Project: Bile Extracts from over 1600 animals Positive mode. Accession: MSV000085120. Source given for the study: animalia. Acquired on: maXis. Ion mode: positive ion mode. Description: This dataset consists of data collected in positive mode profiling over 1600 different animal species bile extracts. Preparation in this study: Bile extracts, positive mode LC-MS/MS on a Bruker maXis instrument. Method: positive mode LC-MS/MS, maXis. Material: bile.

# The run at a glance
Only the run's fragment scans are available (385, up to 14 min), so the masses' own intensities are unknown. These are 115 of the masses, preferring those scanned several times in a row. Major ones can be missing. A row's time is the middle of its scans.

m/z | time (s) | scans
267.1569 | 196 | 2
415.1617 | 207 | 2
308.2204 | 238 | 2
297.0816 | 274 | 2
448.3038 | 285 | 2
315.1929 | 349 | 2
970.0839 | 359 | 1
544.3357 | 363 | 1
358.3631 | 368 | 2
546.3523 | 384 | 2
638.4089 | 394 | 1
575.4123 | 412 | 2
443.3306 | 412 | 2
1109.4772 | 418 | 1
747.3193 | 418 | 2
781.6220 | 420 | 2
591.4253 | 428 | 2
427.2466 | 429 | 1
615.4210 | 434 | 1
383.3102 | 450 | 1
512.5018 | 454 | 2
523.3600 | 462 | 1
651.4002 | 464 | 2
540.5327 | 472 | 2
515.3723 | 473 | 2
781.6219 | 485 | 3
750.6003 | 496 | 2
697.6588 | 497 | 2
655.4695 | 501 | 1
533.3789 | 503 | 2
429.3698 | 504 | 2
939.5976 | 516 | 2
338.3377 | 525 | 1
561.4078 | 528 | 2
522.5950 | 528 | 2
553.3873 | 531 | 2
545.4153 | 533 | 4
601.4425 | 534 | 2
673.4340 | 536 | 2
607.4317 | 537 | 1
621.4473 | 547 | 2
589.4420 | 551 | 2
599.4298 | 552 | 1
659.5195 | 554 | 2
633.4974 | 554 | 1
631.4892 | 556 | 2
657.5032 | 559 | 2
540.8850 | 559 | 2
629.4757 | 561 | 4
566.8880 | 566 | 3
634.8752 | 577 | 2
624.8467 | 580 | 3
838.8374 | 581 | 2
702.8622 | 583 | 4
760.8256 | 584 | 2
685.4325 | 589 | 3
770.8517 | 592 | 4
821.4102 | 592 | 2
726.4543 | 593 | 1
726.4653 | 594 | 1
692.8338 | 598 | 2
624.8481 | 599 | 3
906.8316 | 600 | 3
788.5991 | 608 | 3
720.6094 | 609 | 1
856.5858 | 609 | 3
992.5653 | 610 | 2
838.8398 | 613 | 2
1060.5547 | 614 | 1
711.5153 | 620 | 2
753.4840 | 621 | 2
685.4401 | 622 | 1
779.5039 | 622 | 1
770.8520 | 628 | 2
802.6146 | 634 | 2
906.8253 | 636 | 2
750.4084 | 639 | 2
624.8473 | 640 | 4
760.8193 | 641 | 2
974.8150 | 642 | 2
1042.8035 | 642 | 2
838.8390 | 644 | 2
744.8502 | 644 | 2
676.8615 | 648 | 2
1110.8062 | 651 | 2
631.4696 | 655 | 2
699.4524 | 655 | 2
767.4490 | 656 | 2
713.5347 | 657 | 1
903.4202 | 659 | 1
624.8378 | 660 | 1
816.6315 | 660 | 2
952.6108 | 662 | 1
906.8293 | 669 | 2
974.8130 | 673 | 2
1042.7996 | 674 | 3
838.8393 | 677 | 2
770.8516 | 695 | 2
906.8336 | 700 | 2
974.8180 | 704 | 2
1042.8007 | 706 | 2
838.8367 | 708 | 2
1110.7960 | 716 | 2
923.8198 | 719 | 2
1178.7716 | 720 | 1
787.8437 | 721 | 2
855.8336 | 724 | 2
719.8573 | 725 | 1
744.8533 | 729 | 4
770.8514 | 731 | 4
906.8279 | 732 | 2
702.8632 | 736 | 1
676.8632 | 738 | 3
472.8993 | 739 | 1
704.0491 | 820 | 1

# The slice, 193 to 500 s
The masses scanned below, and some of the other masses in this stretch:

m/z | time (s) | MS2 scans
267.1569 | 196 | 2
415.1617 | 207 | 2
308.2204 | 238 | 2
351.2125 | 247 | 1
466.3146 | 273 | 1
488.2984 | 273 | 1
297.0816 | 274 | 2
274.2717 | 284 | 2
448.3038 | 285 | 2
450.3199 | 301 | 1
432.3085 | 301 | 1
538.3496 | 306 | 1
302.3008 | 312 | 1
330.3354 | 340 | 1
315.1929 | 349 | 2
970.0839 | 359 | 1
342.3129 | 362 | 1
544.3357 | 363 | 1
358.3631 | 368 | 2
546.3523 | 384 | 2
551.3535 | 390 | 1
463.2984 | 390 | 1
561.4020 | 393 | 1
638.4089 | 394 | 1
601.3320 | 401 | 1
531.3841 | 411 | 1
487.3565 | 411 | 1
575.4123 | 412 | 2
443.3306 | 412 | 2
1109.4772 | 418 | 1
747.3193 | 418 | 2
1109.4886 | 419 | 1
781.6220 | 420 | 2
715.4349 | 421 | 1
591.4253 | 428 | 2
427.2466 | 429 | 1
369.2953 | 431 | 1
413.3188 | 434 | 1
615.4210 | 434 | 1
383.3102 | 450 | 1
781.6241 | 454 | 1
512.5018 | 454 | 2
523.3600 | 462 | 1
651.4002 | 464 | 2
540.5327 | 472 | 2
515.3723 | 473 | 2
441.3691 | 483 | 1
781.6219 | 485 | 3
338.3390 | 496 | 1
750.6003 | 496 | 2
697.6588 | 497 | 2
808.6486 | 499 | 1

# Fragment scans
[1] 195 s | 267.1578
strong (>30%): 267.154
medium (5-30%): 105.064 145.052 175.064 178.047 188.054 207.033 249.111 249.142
Ion formula probably C13H24NaO4+. A better scan would help confirm this.

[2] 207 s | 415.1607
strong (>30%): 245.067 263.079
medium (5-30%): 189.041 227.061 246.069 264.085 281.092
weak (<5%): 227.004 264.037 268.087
Ranked ion formulas (unconfirmed): C20H23N4O6+, score 0.18. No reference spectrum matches.

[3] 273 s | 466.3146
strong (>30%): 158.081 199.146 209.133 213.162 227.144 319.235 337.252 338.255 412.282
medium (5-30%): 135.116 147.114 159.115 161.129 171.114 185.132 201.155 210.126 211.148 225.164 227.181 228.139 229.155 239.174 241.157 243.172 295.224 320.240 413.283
Formula C26H43NO6, ion [M+H]+. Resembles glycocholic acid (CC(CCC(=O)NCC(=O)O)C1CCC2C3C(O)CC4CC(O)CCC4(C)C3CC(O)C12C) but not peak for peak; possibly an isomer. Alternative with the same formula: glycohyocholic acid (CC(CCC(=O)NCC(=O)O)C1CCC2C3C(O)C(O)C4CC(O)CCC4(C)C3CCC12C).
Annotated peaks:
- m/z 412.282 C26H38NO3+ (loss of 3 H2O)
- m/z 337.252 C24H33O+
- m/z 243.172 C17H23O+
- m/z 241.157 C17H21O+
- m/z 227.144 C16H19O+
- m/z 225.164 C17H21+
- m/z 213.162 C16H21+
- m/z 211.148 C16H19+
- m/z 209.133 C16H17+
- m/z 185.132 C14H17+
- m/z 159.115 C12H15+
- m/z 158.081 C7H12NO3+
- m/z 135.116 C10H15+

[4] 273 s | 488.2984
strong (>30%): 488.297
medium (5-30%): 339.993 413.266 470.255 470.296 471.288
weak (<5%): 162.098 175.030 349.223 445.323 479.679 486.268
Appears at about the same time as scan 3, and together they fit one molecule, C26H43NO6, as [M+H]+ there and [M+Na]+ here. That would make the ion C26H43NNaO6+.

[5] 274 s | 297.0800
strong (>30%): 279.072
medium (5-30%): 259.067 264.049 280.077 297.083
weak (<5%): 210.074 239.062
Likely Flunixin, Cc1c(Nc2ncccc2C(=O)O)cccc1C(F)(F)F (C14H11F3N2O2, [M+H]+).
Annotated peaks:
- m/z 297.083 precursor
- m/z 279.072 C14H10F3N2O+ (loss of H2O)
Ranked candidates for C14H11F3N2O2 [M+H]+:
- Flunixin, Cc1c(Nc2ncccc2C(=O)O)cccc1C(F)(F)F 0.85
- something else 0.15

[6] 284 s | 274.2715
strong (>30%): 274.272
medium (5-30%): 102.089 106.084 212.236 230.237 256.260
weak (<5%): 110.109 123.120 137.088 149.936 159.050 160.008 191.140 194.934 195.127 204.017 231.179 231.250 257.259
The ion is C16H36NO2+. A better scan would help confirm this.

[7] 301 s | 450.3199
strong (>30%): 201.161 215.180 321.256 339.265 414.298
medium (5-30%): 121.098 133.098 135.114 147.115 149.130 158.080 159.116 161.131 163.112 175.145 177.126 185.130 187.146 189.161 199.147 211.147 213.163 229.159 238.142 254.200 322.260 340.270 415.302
Likely Glycoursodeoxycholic acid, CC(CCC(=O)NCC(=O)O)C1CCC2C3C(O)CC4CC(O)CCC4(C)C3CCC12C (C26H43NO5, [M+H]+).
Annotated peaks:
- m/z 414.298 C26H40NO3+ (loss of 2 H2O)
- m/z 339.265 C24H35O+
- m/z 321.256 C24H33+
- m/z 238.142 C13H20NO3+
- m/z 229.159 C16H21O+
- m/z 215.180 C16H23+
- m/z 213.163 C16H21+
- m/z 211.147 C16H19+
- m/z 199.147 C15H19+
- m/z 177.126 C12H17O+
- m/z 163.112 C11H15O+
- m/z 161.131 C12H17+
- m/z 159.116 C12H15+
- m/z 158.080 C7H12NO3+
Ranked candidates for C26H43NO5 [M+H]+:
- Glycoursodeoxycholic acid, CC(CCC(=O)NCC(=O)O)C1CCC2C3C(O)CC4CC(O)CCC4(C)C3CCC12C 0.83
- glycodeoxycholic acid, CC(CCC(=O)NCC(=O)O)C1CCC2C3CCC4CC(O)CCC4(C)C3CC(O)C12C 0.03
- something else 0.14

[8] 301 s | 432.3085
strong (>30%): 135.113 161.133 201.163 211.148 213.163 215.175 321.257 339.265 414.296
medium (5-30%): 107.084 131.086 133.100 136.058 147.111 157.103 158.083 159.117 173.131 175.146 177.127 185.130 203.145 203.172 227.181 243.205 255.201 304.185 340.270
[M+H-H2O]+ of C26H43NO5; probably Glycoursodeoxycholic acid, CC(CCC(=O)NCC(=O)O)C1CCC2C3C(O)CC4CC(O)CCC4(C)C3CCC12C or a near isomer. Class: Steroids and steroid derivatives.
Annotated peaks:
- m/z 414.296 C26H40NO3+ (loss of H2O)
- m/z 339.265 C24H35O+ (loss of C2H7NO3)
- m/z 321.257 C24H33+
- m/z 227.181 C17H23+
- m/z 213.163 C16H21+
- m/z 211.148 C16H19+
- m/z 201.163 C15H21+
- m/z 185.130 C14H17+
- m/z 177.127 C12H17O+
- m/z 175.146 C13H19+
- m/z 173.131 C13H17+
- m/z 161.133 C12H17+
- m/z 159.117 C12H15+
- m/z 133.100 C10H13+
- m/z 131.086 C10H11+
Ranked candidates:
- Glycoursodeoxycholic acid, CC(CCC(=O)NCC(=O)O)C1CCC2C3C(O)CC4CC(O)CCC4(C)C3CCC12C as [M+H-H2O]+ 0.18
- CC(CCC(=O)NCC(=O)O)C1CCC2C3CC=C4CC(O)CCC4(C)C3CCC12C as [M+H]+ 0.06
- Glycohyodeoxycholic acid, CC(CCC(=O)NCC(=O)O)C1CCC2C3CC(O)C4CC(O)CCC4(C)C3CCC12C as [M+H-H2O]+ 0.04
- something else 0.72

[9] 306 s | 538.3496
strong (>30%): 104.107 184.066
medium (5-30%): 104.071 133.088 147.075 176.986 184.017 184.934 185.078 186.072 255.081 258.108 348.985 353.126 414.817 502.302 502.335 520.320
Likely the lipid LPC 18:1;O (C26H52NO8P, [M+H]+).
Annotated peaks:
- m/z 258.108 C8H21NO6P+
- m/z 184.017 C7H7NO3P+
- m/z 104.107 C5H14NO+
- m/z 104.071 C4H10NO2+

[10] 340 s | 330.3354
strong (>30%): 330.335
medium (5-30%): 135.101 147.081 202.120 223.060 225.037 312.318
The ion is C20H44NO2+. A better scan would help confirm this.

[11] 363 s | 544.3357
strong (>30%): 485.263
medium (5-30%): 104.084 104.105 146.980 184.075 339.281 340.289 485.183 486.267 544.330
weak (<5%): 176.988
C26H52NNaO7P+; most likely C26H52NO7P as [M+Na]+. No structure assigned. Class: Glycerophospholipids.
Annotated peaks:
- m/z 544.330 precursor
- m/z 485.263 C23H43NaO7P+ (loss of C3H9N)
- m/z 184.075 C12H10NO+

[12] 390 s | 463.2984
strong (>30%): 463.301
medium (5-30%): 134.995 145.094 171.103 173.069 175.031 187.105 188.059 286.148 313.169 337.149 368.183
The ion is C25H44NaO6+. This ion alone may not settle the call.

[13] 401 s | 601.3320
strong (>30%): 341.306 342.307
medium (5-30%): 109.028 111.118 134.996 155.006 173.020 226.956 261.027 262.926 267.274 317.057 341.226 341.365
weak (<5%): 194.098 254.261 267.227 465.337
Likely the lipid LPI 18:0 (C27H53O12P, [M+H]+).
Annotated peaks:
- m/z 341.306 C21H41O3+
- m/z 173.020 C3H10O6P+
- m/z 111.118 C8H15+
- m/z 109.028 C6H5O2+

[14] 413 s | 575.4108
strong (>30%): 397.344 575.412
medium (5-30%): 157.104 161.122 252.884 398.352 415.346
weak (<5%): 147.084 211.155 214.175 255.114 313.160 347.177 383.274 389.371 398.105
A weak lead: SM 25:2;O2, C30H59N2O6P, [M+H]+. A better scan would help confirm this.
Annotated peaks:
- m/z 575.412 precursor
- m/z 389.371 C22H49N2O3+
- m/z 383.274 C22H40O3P+

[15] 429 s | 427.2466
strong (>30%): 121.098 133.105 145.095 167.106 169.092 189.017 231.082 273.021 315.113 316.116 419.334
The ion is C24H36NaO5+. A better scan would help confirm this.

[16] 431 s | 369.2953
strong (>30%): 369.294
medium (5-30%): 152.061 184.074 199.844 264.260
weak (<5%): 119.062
Reads as siloxane background ion. A better scan would help confirm this.

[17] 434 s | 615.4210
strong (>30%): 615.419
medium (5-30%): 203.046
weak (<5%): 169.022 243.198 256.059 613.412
Ion formula probably C31H62NNaO7P+. What was isolated is the M+1 isotope of that ion.

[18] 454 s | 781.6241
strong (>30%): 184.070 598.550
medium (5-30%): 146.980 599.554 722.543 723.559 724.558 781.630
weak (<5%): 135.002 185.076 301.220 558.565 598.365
The ion is C43H87N2NaO6P+.

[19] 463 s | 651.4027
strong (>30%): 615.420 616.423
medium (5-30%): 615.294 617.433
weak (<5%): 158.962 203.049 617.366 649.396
C35H61ClNaO7+; most likely C35H61ClO7 as [M+Na]+. No structure assigned. A better scan would help confirm this.
Annotated peaks:
- m/z 615.420 C35H60NaO7+ (loss of HCl)
Ranked candidates for C35H61ClO7 [M+Na]+:
- CCC(CCC(C)C1CCC2C3CC(Cl)C4(O)CC(OC5OC(CO)C(O)C(O)C5O)CCC4(C)C3CCC12C)C(C)C 0.37
- something else 0.63

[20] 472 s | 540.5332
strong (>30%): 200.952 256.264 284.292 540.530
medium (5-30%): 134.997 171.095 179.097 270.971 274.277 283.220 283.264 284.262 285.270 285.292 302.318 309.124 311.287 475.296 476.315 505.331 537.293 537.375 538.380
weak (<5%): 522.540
Ion formula probably C34H70NO3+. A better scan would help confirm this.

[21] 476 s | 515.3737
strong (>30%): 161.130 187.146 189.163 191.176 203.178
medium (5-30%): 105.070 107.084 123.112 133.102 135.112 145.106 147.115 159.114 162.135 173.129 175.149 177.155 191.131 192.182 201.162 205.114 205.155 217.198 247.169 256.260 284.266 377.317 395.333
C32H51O5+; most likely C32H50O5 as [M+H]+. No structure assigned. Much of the strong signal is not assigned to this ion.

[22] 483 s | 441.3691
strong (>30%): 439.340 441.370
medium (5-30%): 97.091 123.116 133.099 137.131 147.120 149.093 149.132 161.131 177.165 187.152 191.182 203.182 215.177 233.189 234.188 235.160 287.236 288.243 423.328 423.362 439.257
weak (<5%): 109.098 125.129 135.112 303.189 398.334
Ion formula probably C30H49O2+.

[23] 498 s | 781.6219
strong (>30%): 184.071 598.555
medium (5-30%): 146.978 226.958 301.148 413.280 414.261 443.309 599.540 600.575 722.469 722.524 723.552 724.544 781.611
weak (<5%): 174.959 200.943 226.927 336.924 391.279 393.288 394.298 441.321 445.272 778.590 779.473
A weak lead: SM 40:4;O2, C45H85N2O6P, [M+H]+.
Annotated peaks:
- m/z 598.555 C40H72NO2+
- m/z 184.071 C5H15NO4P+

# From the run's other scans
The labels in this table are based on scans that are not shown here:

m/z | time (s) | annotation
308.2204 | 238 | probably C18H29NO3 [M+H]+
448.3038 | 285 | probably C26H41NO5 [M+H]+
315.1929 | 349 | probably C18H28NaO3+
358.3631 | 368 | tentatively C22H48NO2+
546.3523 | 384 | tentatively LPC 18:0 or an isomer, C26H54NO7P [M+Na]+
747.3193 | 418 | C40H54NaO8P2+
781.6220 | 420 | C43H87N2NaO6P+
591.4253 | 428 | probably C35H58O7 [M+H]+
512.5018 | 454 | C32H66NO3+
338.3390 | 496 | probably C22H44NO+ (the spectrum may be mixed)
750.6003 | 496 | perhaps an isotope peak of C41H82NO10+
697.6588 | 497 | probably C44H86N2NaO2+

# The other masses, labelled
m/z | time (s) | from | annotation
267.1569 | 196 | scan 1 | tentatively C13H24NaO4+
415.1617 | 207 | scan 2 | unlabelled
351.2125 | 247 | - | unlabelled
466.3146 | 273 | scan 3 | tentatively glycocholic acid or an isomer, C26H43NO6 [M+H]+
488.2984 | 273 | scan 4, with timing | probably [M+Na]+ of the molecule that gives 466.3146 (tentatively glycocholic acid or an isomer)
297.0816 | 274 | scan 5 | likely Flunixin, C14H11F3N2O2 [M+H]+
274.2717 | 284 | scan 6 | probably C16H36NO2+
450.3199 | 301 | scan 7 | likely Glycoursodeoxycholic acid, C26H43NO5 [M+H]+
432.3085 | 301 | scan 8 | likely Glycoursodeoxycholic acid or an isomer, C26H43NO5 [M+H-H2O]+
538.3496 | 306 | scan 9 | likely LPC 18:1;O, C26H52NO8P [M+H]+
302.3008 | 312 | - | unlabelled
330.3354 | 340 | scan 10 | probably C20H44NO2+
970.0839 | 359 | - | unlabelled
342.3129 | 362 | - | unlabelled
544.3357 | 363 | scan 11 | probably C26H52NO7P [M+Na]+
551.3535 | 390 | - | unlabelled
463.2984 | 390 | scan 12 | probably C25H44NaO6+
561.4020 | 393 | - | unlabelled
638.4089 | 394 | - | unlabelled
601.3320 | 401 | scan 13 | likely LPI 18:0, C27H53O12P [M+H]+
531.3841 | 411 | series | likely an ethoxylated polymer, in a series with steps of C2H4O
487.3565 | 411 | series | likely an ethoxylated polymer, in a series with steps of C2H4O
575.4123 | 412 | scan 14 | tentatively SM 25:2;O2, C30H59N2O6P [M+H]+
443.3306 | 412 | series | likely an ethoxylated polymer, in a series with steps of C2H4O
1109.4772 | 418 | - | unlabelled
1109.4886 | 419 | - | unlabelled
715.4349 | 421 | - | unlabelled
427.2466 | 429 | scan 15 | probably C24H36NaO5+
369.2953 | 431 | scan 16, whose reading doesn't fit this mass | unlabelled
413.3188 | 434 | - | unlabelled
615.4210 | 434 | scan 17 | perhaps an isotope peak of C31H62NNaO7P+
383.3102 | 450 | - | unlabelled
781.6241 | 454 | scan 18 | probably C43H87N2NaO6P+
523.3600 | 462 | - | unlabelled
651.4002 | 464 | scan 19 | probably C35H61ClO7 [M+Na]+
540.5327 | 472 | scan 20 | tentatively C34H70NO3+
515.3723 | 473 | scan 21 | probably C32H50O5 [M+H]+ (the spectrum may be mixed)
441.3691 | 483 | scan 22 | tentatively C30H49O2+
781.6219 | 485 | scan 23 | tentatively SM 40:4;O2, C45H85N2O6P [M+H]+
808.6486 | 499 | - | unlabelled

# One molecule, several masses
- At 273 s, 2 masses probably come from one molecule, tentatively glycocholic acid or an isomer (C26H43NO6): 466.3146 [M+H]+ and 488.2984 [M+Na]+.